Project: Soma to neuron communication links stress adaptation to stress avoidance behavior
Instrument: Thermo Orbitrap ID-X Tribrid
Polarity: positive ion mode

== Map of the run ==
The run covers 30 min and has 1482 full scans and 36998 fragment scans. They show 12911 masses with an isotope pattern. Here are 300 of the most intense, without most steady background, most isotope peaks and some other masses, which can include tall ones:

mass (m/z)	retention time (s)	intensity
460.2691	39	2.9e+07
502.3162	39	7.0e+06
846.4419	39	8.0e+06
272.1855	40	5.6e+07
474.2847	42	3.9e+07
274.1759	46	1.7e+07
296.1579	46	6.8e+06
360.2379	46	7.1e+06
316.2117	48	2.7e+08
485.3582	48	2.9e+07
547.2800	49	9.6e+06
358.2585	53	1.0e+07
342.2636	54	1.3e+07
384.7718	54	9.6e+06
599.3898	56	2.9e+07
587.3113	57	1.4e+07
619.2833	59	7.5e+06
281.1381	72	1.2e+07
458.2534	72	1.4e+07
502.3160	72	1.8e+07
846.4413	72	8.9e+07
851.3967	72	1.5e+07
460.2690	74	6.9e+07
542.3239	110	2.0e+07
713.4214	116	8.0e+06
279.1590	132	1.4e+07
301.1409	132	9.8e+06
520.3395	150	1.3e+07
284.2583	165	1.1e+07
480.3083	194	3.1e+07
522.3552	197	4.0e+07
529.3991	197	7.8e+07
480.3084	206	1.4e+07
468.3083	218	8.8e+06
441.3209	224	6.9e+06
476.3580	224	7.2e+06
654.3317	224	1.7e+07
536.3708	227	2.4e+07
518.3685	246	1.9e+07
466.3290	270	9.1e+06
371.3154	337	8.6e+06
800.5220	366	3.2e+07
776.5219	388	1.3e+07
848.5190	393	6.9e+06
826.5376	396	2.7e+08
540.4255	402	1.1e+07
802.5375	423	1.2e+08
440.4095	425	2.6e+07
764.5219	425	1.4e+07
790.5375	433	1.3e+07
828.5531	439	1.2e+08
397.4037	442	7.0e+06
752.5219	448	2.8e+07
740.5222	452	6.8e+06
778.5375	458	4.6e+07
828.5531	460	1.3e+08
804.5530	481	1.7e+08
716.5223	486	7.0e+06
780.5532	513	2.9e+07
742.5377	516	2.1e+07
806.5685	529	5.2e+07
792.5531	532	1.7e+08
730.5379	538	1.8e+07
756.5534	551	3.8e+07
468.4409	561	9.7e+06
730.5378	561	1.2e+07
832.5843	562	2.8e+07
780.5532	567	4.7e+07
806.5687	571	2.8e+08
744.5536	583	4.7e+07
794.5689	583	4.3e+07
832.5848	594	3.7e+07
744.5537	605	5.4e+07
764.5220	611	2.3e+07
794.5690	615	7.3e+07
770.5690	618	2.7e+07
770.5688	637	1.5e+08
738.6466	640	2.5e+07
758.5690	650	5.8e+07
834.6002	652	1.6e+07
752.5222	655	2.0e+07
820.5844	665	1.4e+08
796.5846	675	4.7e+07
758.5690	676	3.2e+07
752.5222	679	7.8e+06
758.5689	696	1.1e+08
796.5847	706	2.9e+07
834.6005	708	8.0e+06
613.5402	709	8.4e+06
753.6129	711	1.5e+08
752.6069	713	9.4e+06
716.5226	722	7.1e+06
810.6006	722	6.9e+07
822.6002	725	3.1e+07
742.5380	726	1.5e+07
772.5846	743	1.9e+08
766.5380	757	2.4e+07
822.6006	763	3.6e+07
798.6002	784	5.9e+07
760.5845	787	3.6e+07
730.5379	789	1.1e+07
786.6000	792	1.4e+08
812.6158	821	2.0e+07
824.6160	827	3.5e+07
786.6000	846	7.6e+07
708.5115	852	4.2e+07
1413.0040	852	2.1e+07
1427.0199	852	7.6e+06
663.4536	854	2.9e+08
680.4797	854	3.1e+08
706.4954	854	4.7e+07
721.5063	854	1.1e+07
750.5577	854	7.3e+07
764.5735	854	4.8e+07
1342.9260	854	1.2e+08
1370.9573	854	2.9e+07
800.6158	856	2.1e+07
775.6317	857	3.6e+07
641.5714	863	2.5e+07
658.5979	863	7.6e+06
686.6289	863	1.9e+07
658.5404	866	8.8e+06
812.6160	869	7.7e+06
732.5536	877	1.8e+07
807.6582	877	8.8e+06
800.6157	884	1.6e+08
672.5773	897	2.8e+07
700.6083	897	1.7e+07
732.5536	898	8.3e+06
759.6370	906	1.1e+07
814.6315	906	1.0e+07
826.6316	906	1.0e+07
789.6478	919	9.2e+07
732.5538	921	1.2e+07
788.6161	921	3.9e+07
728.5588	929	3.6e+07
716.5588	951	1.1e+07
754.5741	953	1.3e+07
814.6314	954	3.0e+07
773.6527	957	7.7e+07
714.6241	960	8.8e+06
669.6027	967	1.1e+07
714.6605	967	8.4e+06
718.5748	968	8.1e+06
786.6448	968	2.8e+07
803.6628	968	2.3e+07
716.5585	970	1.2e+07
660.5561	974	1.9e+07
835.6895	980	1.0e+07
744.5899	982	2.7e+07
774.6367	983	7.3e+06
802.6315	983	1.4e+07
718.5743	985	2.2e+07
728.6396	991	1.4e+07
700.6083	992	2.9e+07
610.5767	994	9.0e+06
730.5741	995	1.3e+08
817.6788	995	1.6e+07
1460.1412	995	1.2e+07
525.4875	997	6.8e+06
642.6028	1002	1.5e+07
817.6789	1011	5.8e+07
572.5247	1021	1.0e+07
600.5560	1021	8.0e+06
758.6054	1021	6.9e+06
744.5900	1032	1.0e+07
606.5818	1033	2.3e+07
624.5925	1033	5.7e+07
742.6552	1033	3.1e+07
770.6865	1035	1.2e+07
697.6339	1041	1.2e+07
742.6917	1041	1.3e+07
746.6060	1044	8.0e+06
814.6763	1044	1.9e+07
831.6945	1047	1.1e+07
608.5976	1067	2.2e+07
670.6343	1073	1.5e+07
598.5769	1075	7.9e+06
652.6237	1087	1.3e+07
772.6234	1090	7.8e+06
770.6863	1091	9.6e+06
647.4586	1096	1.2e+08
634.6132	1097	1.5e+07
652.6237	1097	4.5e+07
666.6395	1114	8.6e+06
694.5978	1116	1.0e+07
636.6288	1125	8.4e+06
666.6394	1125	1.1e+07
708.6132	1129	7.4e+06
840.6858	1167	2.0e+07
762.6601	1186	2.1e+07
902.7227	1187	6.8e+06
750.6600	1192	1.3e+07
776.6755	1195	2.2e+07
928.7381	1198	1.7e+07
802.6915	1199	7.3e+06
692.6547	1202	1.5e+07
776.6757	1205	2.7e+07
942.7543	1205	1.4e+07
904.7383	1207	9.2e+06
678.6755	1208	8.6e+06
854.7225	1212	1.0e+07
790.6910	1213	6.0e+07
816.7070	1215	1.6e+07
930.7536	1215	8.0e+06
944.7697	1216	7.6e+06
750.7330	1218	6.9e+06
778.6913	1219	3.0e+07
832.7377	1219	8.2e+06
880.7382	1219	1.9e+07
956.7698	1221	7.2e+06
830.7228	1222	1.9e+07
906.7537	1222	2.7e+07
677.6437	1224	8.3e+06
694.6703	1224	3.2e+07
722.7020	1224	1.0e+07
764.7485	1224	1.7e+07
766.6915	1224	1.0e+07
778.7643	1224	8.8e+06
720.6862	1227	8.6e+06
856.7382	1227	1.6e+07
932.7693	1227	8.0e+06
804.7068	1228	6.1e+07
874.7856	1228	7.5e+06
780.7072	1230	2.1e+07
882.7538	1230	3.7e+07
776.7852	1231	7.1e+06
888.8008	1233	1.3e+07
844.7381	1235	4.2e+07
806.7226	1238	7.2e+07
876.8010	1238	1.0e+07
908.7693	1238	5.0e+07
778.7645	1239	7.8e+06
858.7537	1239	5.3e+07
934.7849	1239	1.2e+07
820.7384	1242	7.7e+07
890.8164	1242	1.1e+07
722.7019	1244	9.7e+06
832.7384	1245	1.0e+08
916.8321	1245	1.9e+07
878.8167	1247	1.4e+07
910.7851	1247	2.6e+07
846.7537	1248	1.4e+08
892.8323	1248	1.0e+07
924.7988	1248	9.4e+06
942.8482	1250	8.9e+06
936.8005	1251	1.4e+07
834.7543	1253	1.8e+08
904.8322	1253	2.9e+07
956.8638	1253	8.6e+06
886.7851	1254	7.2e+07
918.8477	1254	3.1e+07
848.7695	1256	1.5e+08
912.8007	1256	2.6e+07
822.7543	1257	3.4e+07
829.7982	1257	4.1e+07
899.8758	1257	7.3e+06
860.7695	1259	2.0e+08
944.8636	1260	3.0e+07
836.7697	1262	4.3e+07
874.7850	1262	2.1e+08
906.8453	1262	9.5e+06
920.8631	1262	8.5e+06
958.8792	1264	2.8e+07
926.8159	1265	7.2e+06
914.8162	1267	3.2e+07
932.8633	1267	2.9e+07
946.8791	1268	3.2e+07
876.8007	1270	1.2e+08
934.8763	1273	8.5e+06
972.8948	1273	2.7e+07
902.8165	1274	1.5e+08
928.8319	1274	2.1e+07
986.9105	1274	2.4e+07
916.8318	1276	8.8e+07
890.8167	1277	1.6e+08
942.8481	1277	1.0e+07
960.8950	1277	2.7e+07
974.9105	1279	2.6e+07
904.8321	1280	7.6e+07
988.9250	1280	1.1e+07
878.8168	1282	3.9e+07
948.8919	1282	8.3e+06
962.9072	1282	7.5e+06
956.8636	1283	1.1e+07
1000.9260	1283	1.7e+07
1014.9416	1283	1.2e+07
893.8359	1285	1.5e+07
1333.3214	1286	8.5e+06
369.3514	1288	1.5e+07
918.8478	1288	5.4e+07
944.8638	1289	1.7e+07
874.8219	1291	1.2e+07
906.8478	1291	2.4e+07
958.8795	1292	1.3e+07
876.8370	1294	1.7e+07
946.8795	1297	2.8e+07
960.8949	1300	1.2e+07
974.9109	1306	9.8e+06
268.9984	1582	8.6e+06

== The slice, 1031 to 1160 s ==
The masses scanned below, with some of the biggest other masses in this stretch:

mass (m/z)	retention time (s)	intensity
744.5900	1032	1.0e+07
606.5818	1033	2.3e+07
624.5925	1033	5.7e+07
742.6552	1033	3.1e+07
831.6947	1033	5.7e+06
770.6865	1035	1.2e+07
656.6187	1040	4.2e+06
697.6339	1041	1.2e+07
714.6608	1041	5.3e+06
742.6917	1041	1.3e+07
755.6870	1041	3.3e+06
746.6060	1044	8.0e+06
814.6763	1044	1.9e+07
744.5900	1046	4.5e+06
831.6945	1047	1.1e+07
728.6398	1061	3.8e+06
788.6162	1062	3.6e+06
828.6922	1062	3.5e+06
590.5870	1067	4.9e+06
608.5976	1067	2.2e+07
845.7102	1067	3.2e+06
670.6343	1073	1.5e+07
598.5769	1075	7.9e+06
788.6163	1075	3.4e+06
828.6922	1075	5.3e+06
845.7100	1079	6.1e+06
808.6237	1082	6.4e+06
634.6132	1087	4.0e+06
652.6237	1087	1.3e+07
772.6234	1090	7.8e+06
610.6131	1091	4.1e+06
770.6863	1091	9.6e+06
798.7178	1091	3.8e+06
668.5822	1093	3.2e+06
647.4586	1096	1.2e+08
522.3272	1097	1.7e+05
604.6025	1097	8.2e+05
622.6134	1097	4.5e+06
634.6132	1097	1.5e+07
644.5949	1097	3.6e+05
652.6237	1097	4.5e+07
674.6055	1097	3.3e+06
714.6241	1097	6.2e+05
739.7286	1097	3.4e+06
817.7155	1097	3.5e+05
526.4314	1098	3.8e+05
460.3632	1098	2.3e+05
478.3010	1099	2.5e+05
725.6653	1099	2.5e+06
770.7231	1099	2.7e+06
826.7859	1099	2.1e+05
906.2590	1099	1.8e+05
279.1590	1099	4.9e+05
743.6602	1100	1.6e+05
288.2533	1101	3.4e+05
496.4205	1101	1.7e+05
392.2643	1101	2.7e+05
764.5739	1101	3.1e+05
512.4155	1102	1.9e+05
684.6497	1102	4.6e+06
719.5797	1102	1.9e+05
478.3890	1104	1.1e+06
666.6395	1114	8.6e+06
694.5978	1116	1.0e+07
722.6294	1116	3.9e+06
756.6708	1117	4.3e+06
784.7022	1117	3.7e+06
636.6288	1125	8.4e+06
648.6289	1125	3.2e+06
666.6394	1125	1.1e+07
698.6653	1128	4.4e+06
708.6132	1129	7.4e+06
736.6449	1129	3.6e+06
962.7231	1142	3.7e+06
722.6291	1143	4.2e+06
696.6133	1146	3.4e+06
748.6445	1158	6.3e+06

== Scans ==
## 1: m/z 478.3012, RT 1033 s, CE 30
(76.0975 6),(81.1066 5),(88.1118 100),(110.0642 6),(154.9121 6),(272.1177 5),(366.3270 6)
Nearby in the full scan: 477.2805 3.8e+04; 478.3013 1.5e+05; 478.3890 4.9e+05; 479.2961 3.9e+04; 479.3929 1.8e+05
Formula candidates: C23H44NO9+, score 0.14. Low-mass fragments fit 88.1118 C5H14N+. The spectrum may be mixed.

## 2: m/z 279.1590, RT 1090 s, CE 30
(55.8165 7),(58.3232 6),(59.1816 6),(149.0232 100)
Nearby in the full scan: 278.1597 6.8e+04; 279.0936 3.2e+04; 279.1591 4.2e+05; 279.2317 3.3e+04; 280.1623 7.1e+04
Composition C16H23O4+; not identified further. Class: Benzene and substituted derivatives. This scan alone may not settle the call.
Candidates for C16H22O4 [M+H]+, with the chance of each:
0.08 Dibutyl phthalate, CCCCOC(=O)c1ccccc1C(=O)OCCCC
0.04 Octyl hydrogen phthalate, CCCCCCCCOC(=O)c1ccccc1C(=O)O
0.04 Diisobutyl phthalate, CC(C)COC(=O)c1ccccc1C(=O)OCC(C)C
0.84 not listed
Peak formulas, by exact mass:
149.0232 C8H5O3+

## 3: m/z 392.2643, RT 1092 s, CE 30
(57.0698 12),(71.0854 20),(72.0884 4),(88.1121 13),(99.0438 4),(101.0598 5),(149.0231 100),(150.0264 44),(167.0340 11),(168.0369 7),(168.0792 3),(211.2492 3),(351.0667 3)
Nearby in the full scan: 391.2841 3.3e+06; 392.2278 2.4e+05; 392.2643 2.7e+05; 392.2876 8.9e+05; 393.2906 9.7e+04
Ion formula probably C19H38NO7+. Another ion of the same compound would help confirm this. The spectrum may be mixed.
Peak formulas, by exact mass:
57.0698 C4H9+
71.0854 C5H11+
88.1121 C5H14N+
99.0438 C5H7O2+
101.0598 C5H9O2+
149.0231 C8H5O3+
167.0340 C8H7O4+

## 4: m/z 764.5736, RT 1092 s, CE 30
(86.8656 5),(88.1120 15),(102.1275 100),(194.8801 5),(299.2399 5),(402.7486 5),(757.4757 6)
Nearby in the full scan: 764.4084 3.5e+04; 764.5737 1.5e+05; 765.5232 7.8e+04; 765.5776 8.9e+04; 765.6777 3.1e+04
Low-mass fragments fit 102.1275 C6H16N+, 88.1120 C5H14N+.

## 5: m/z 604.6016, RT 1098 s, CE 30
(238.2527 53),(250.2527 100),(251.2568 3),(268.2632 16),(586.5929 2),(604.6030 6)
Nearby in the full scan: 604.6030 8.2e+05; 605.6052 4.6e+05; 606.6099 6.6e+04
Composition C40H78NO2+; not identified further.
Peak formulas, by exact mass:
238.2527 C16H32N+
250.2527 C17H32N+
268.2632 C17H34NO+
604.6030 C40H78NO2+ (precursor)

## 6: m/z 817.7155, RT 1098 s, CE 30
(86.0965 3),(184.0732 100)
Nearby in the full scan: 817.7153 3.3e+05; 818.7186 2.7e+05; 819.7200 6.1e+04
Lipid: SM 42:0;O2 (C47H97N2O6P, [M+H]+).
Peak formulas, by exact mass:
184.0732 C5H15NO4P+

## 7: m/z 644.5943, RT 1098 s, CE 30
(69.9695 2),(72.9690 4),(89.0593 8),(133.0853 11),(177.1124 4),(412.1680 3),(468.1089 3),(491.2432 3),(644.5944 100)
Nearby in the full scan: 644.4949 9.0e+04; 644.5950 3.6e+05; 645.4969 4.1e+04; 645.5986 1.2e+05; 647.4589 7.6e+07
Tentatively the lipid Cer 40:1;O2 (C40H79NO3, [M+Na]+). This scan alone may not settle the call.

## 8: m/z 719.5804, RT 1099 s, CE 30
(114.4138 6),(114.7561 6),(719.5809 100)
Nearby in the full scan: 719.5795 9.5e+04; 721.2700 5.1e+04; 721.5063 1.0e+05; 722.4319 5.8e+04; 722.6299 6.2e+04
Composition C42H80NaO7+; not identified further. Another ion of the same compound would help confirm this.

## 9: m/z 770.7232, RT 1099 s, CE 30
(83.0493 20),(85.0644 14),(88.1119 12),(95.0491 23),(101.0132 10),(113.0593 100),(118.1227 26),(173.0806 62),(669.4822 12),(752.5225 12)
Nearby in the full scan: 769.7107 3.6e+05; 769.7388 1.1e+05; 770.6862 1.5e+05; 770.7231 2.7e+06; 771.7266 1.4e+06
Low-mass fragments fit 173.0806 C8H13O4+, 118.1227 C6H16NO+, 113.0593 C6H9O2+, 95.0491 C6H7O+, 88.1119 C5H14N+, 85.0644 C5H9O+, 83.0493 C5H7O+.

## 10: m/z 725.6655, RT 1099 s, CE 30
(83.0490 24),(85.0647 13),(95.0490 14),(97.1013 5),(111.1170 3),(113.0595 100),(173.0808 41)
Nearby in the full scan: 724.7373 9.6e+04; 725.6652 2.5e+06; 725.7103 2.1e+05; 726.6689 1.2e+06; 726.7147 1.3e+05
Formula C45H88O6 ([M+H]+), rings plus double bonds: 2. No structure assigned.
Peak formulas, by exact mass:
83.0490 C5H7O+
85.0647 C5H9O+
95.0490 C6H7O+
97.1013 C7H13+
113.0595 C6H9O2+
173.0808 C8H13O4+

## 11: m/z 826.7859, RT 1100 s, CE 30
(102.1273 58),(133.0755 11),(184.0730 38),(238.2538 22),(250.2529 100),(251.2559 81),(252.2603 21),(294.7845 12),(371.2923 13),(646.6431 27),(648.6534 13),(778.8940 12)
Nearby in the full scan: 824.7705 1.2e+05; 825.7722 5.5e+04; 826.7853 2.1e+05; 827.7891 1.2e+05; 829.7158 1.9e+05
Low-mass fragments fit 133.0755 C8H9N2+, 102.1273 C6H16N+.

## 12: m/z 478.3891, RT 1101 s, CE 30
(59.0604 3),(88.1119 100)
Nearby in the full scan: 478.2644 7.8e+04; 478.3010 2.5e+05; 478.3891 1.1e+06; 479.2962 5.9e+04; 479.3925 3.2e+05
Composition C29H52NO4+; not identified further.
Peak formulas, by exact mass:
88.1119 C5H14N+

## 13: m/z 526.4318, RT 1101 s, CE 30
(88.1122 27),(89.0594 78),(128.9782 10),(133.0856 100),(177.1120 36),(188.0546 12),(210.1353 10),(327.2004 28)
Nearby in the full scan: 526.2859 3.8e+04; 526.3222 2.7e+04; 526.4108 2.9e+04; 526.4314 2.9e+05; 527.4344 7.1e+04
Composition C27H60NO8+; not identified further. Class: Organooxygen compounds.
Peak formulas, by exact mass:
327.2004 C14H31O8+

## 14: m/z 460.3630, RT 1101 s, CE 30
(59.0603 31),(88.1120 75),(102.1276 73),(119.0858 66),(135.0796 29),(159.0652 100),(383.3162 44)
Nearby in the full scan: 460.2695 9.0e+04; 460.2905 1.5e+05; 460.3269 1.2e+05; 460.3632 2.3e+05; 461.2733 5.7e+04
Composition C25H50NO6+; not identified further.
Peak formulas, by exact mass:
119.0858 C9H11+
135.0796 C9H11O+
159.0652 C7H11O4+

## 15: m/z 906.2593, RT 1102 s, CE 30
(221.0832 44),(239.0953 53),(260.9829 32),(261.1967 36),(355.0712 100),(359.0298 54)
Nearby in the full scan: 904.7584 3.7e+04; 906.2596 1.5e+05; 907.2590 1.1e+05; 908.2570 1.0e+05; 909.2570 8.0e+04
Reads as siloxane background ion. This scan alone may not settle the call.

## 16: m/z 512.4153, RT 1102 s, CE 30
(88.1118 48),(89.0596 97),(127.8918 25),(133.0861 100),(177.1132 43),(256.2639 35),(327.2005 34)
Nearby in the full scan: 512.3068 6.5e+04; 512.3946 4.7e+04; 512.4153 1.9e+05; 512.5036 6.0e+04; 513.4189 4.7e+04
Composition C26H58NO8+; not identified further. Class: Organooxygen compounds.
Peak formulas, by exact mass:
89.0596 C4H9O2+
133.0861 C6H13O3+
256.2639 C16H34NO+
327.2005 C14H31O8+

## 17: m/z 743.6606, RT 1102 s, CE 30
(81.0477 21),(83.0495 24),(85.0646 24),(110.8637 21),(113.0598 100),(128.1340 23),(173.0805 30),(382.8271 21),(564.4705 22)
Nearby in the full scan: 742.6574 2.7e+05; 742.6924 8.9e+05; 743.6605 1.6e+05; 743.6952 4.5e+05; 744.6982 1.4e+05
Low-mass fragments fit 173.0805 C8H13O4+, 113.0598 C6H9O2+, 85.0646 C5H9O+. The spectrum may be mixed.

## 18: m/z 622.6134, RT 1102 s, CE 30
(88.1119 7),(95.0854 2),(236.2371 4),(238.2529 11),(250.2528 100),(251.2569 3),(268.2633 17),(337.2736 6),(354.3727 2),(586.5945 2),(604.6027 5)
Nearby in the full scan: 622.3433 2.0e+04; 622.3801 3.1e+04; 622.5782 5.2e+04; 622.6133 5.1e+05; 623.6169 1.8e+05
Comes out with scan 7, and together they fit one molecule, C40H79NO3, as [M+Na]+ there and [M+H]+ here. That would make the ion C40H80NO3+.
Peak formulas, by exact mass:
88.1119 C5H14N+
238.2529 C16H32N+
250.2528 C17H32N+
268.2633 C17H34NO+
337.2736 C21H37O3+
604.6027 C40H78NO2+ (loss of H2O)

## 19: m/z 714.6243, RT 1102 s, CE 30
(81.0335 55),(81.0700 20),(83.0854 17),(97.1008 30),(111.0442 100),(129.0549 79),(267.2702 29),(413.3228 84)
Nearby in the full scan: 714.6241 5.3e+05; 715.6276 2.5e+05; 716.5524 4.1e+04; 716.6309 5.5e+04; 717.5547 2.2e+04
C42H84NO7+; most likely C42H80O7 as [M+NH4]+. No structure assigned.
Candidates for C42H80O7 [M+NH4]+, with the chance of each:
0.14 CCCCCCCCCCCCCCCCCC(=O)OC(CO)C1OCC(O)C1OC(=O)CCCCCCCCCCCCCCCCC
0.08 CC(C)CCCCCCCCCCCCCCC(=O)OCC(OC(=O)CCCCCCCCCCCCCCC(C)C)C1OCC(O)C1O
0.08 CCCCCCCCCCCCCCCCCC(=O)OCC(OC(=O)CCCCCCCCCCCCCCCCC)C1OCC(O)C1O
0.06 CCCCCCCCCCCCCCCCCC(=O)OCC1OCC(O)C(OC(=O)CCCCCCCCCCCCCCCCC)C1O
0.05 CCCCCCCCCCCCCCCCCC(=O)OC1CC(CO)OC1(CO)OC(=O)CCCCCCCCCCCCCCCCC
0.59 not listed
Peak formulas, by exact mass:
81.0335 C5H5O+
81.0700 C6H9+
83.0854 C6H11+
97.1008 C7H13+
111.0442 C6H7O2+
129.0549 C6H9O3+

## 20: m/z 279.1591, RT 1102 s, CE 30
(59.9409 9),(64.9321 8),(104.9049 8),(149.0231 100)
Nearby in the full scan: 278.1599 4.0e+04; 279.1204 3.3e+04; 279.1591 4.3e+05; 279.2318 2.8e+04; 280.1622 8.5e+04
Composition C16H23O4+; not identified further. Class: Benzene and substituted derivatives.
Candidates for C16H22O4 [M+H]+, with the chance of each:
0.26 Dibutyl phthalate, CCCCOC(=O)c1ccccc1C(=O)OCCCC
0.05 Octyl hydrogen phthalate, CCCCCCCCOC(=O)c1ccccc1C(=O)O
0.05 Diisobutyl phthalate, CC(C)COC(=O)c1ccccc1C(=O)OCC(C)C
0.64 not listed
Peak formulas, by exact mass:
149.0231 C8H5O3+

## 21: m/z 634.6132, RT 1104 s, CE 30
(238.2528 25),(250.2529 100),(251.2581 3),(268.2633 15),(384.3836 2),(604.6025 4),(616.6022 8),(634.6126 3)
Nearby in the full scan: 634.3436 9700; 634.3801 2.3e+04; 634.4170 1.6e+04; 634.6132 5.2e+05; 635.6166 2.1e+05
C41H80NO3+; most likely C41H79NO3 as [M+H]+. No structure assigned. Class: Sphingolipids.
Peak formulas, by exact mass:
238.2528 C16H32N+
250.2529 C17H32N+
268.2633 C17H34NO+
616.6022 C41H78NO2+ (loss of H2O)
634.6126 C41H80NO3+ (precursor)

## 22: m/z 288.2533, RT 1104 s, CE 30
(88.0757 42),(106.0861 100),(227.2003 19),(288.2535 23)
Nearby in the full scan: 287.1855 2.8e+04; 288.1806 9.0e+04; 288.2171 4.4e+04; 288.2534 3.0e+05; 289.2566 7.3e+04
[M+H]+ of C16H33NO3: Lauryl diethanolamide, CCCCCCCCCCCC(=O)N(CCO)CCO, or an isomer much like it.
Candidates for C16H33NO3 [M+H]+, with the chance of each:
0.16 Lauryl diethanolamide, CCCCCCCCCCCC(=O)N(CCO)CCO
0.84 not listed
Peak formulas, by exact mass:
88.0757 C4H10NO+
106.0861 C4H12NO2+
227.2003 C14H27O2+ (loss of C2H7NO)
288.2535 C16H34NO3+ (precursor)

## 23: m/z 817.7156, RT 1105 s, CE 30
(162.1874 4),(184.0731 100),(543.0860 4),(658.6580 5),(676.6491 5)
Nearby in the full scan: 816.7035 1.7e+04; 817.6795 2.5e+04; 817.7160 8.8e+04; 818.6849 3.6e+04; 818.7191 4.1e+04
SM 42:0;O2, C47H97N2O6P, [M+H]+; sphingomyelin by its class-specific fragments. Sum composition; the individual chains are not resolved.
Peak formulas, by exact mass:
184.0731 C5H15NO4P+

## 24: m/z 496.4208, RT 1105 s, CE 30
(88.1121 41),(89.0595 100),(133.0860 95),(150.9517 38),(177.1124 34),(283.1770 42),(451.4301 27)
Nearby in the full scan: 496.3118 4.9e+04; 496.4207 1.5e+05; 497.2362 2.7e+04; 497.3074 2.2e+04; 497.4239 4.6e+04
Composition C26H58NO7+; not identified further.

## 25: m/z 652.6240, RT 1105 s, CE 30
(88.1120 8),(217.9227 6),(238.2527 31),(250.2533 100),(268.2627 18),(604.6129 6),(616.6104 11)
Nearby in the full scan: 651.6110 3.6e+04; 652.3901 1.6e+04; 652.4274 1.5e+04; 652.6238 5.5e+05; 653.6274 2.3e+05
C41H82NO4+; most likely C41H81NO4 as [M+H]+. No structure assigned. Class: Sphingolipids.
Peak formulas, by exact mass:
88.1120 C5H14N+
238.2527 C16H32N+
250.2533 C17H32N+
268.2627 C17H34NO+

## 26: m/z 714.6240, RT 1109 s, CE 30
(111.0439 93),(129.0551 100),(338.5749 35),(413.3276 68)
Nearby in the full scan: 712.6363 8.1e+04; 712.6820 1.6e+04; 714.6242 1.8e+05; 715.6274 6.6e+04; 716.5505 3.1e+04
C42H84NO7+; most likely C42H80O7 as [M+NH4]+. No structure assigned.
Peak formulas, by exact mass:
111.0439 C6H7O2+
129.0551 C6H9O3+

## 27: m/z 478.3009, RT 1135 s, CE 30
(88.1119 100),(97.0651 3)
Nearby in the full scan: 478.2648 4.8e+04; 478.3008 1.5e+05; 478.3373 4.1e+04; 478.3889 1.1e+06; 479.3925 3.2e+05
Formula candidates: C23H44NO9+, score 0.87. Low-mass fragments fit 88.1119 C5H14N+. The spectrum may be mixed.

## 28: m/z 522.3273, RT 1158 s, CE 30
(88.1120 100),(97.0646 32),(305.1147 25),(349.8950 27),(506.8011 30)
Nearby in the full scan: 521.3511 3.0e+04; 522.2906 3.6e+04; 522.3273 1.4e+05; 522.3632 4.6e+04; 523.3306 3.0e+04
Formula candidates: C25H48NO10+, score 0.42. Low-mass fragments fit 97.0646 C6H9O+, 88.1120 C5H14N+.

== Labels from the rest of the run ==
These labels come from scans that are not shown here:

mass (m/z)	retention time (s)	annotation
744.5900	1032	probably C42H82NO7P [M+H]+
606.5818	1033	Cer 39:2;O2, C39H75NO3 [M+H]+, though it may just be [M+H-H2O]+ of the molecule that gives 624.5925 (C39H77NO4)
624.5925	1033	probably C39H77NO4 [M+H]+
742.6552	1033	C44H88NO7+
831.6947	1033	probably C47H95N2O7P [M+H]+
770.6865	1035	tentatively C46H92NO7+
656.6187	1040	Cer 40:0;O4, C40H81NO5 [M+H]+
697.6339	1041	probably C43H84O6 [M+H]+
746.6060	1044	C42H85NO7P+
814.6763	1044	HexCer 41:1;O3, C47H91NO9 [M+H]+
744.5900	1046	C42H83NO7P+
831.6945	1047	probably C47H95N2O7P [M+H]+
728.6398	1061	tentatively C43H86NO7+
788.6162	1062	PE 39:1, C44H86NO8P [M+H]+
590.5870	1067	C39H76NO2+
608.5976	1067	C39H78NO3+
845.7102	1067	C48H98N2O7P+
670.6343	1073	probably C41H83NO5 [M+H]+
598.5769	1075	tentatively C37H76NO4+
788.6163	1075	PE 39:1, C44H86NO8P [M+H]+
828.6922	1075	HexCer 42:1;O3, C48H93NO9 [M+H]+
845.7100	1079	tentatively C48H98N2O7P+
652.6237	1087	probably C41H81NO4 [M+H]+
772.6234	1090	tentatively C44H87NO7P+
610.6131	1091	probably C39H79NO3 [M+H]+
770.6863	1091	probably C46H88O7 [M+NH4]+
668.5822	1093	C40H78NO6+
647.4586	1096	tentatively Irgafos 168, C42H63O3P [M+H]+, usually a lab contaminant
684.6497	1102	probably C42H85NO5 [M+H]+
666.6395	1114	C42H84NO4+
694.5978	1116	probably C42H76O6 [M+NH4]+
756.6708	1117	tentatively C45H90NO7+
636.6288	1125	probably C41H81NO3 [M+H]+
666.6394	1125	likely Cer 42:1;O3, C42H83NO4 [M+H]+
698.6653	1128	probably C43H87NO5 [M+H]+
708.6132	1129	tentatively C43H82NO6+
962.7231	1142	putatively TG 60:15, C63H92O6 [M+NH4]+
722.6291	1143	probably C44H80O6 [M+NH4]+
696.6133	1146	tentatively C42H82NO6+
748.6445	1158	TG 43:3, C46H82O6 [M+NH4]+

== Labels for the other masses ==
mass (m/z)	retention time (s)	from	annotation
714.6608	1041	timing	probably [M+NH4]+ of the molecule that gives 697.6339 (C43H84O6)
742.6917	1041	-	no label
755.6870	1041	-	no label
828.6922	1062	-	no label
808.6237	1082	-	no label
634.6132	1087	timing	probably [M+H-H2O]+ of the molecule that gives 652.6237 (C41H81NO4)
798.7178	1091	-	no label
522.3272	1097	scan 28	no label
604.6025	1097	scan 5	C40H78NO2+
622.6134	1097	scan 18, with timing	probably [M+H]+ of the molecule that gives 644.5949 (tentatively Cer 40:1;O2)
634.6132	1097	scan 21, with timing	probably [M+H-H2O]+ of the molecule that gives 652.6237 (C41H81NO4)
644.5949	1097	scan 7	tentatively Cer 40:1;O2, C40H79NO3 [M+Na]+
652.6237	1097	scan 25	probably C41H81NO4 [M+H]+
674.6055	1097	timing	probably [M+Na]+ of the molecule that gives 652.6237 (C41H81NO4)
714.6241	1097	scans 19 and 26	probably C42H80O7 [M+NH4]+
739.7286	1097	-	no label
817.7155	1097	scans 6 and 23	SM 42:0;O2, C47H97N2O6P [M+H]+
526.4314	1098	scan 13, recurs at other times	C27H60NO8+ (perhaps background, or a peak's tail)
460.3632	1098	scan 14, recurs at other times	C25H50NO6+ (perhaps background, or a peak's tail)
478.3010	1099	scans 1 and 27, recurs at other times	no label (perhaps background, or a peak's tail)
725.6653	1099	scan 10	probably C45H88O6 [M+H]+
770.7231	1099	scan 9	no label
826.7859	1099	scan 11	no label
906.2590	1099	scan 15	probably a siloxane background ion
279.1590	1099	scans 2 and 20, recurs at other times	probably C16H23O4+ (perhaps background, or a peak's tail)
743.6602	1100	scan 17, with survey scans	probably an isotope peak of 742.6566
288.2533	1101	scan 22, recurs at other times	Lauryl diethanolamide or an isomer, C16H33NO3 [M+H]+, usually a lab contaminant (perhaps background, or a peak's tail)
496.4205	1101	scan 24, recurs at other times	C26H58NO7+ (perhaps background, or a peak's tail)
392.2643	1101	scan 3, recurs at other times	tentatively C19H38NO7+ (the spectrum may be mixed) (perhaps background, or a peak's tail)
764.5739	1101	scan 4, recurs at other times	no label (perhaps background, or a peak's tail)
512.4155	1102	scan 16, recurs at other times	C26H58NO8+ (perhaps background, or a peak's tail)
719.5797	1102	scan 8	probably C42H80NaO7+
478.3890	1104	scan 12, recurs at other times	C29H52NO4+ (perhaps background, or a peak's tail)
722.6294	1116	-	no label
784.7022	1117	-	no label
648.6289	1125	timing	probably [M+H-H2O]+ of the molecule that gives 666.6394 (likely Cer 42:1;O3)
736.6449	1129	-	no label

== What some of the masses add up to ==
- At 1041 s, 2 masses probably come from one molecule, C43H84O6: 697.6339 [M+H]+ and 714.6608 [M+NH4]+.
- At 1087 s, 2 masses probably come from one molecule, C41H81NO4: 652.6237 [M+H]+ and 634.6132 [M+H-H2O]+.
- At 1097 s, 2 masses probably come from one molecule, tentatively Cer 40:1;O2 (C40H79NO3): 644.5949 [M+Na]+ and 622.6134 [M+H]+.
- At 1097 s, 3 masses probably come from one molecule, C41H81NO4: 652.6237 [M+H]+, 674.6055 [M+Na]+ and 634.6132 [M+H-H2O]+.
- At 1125 s, 2 masses probably come from one molecule, likely Cer 42:1;O3 (C42H83NO4): 666.6394 [M+H]+ and 648.6289 [M+H-H2O]+.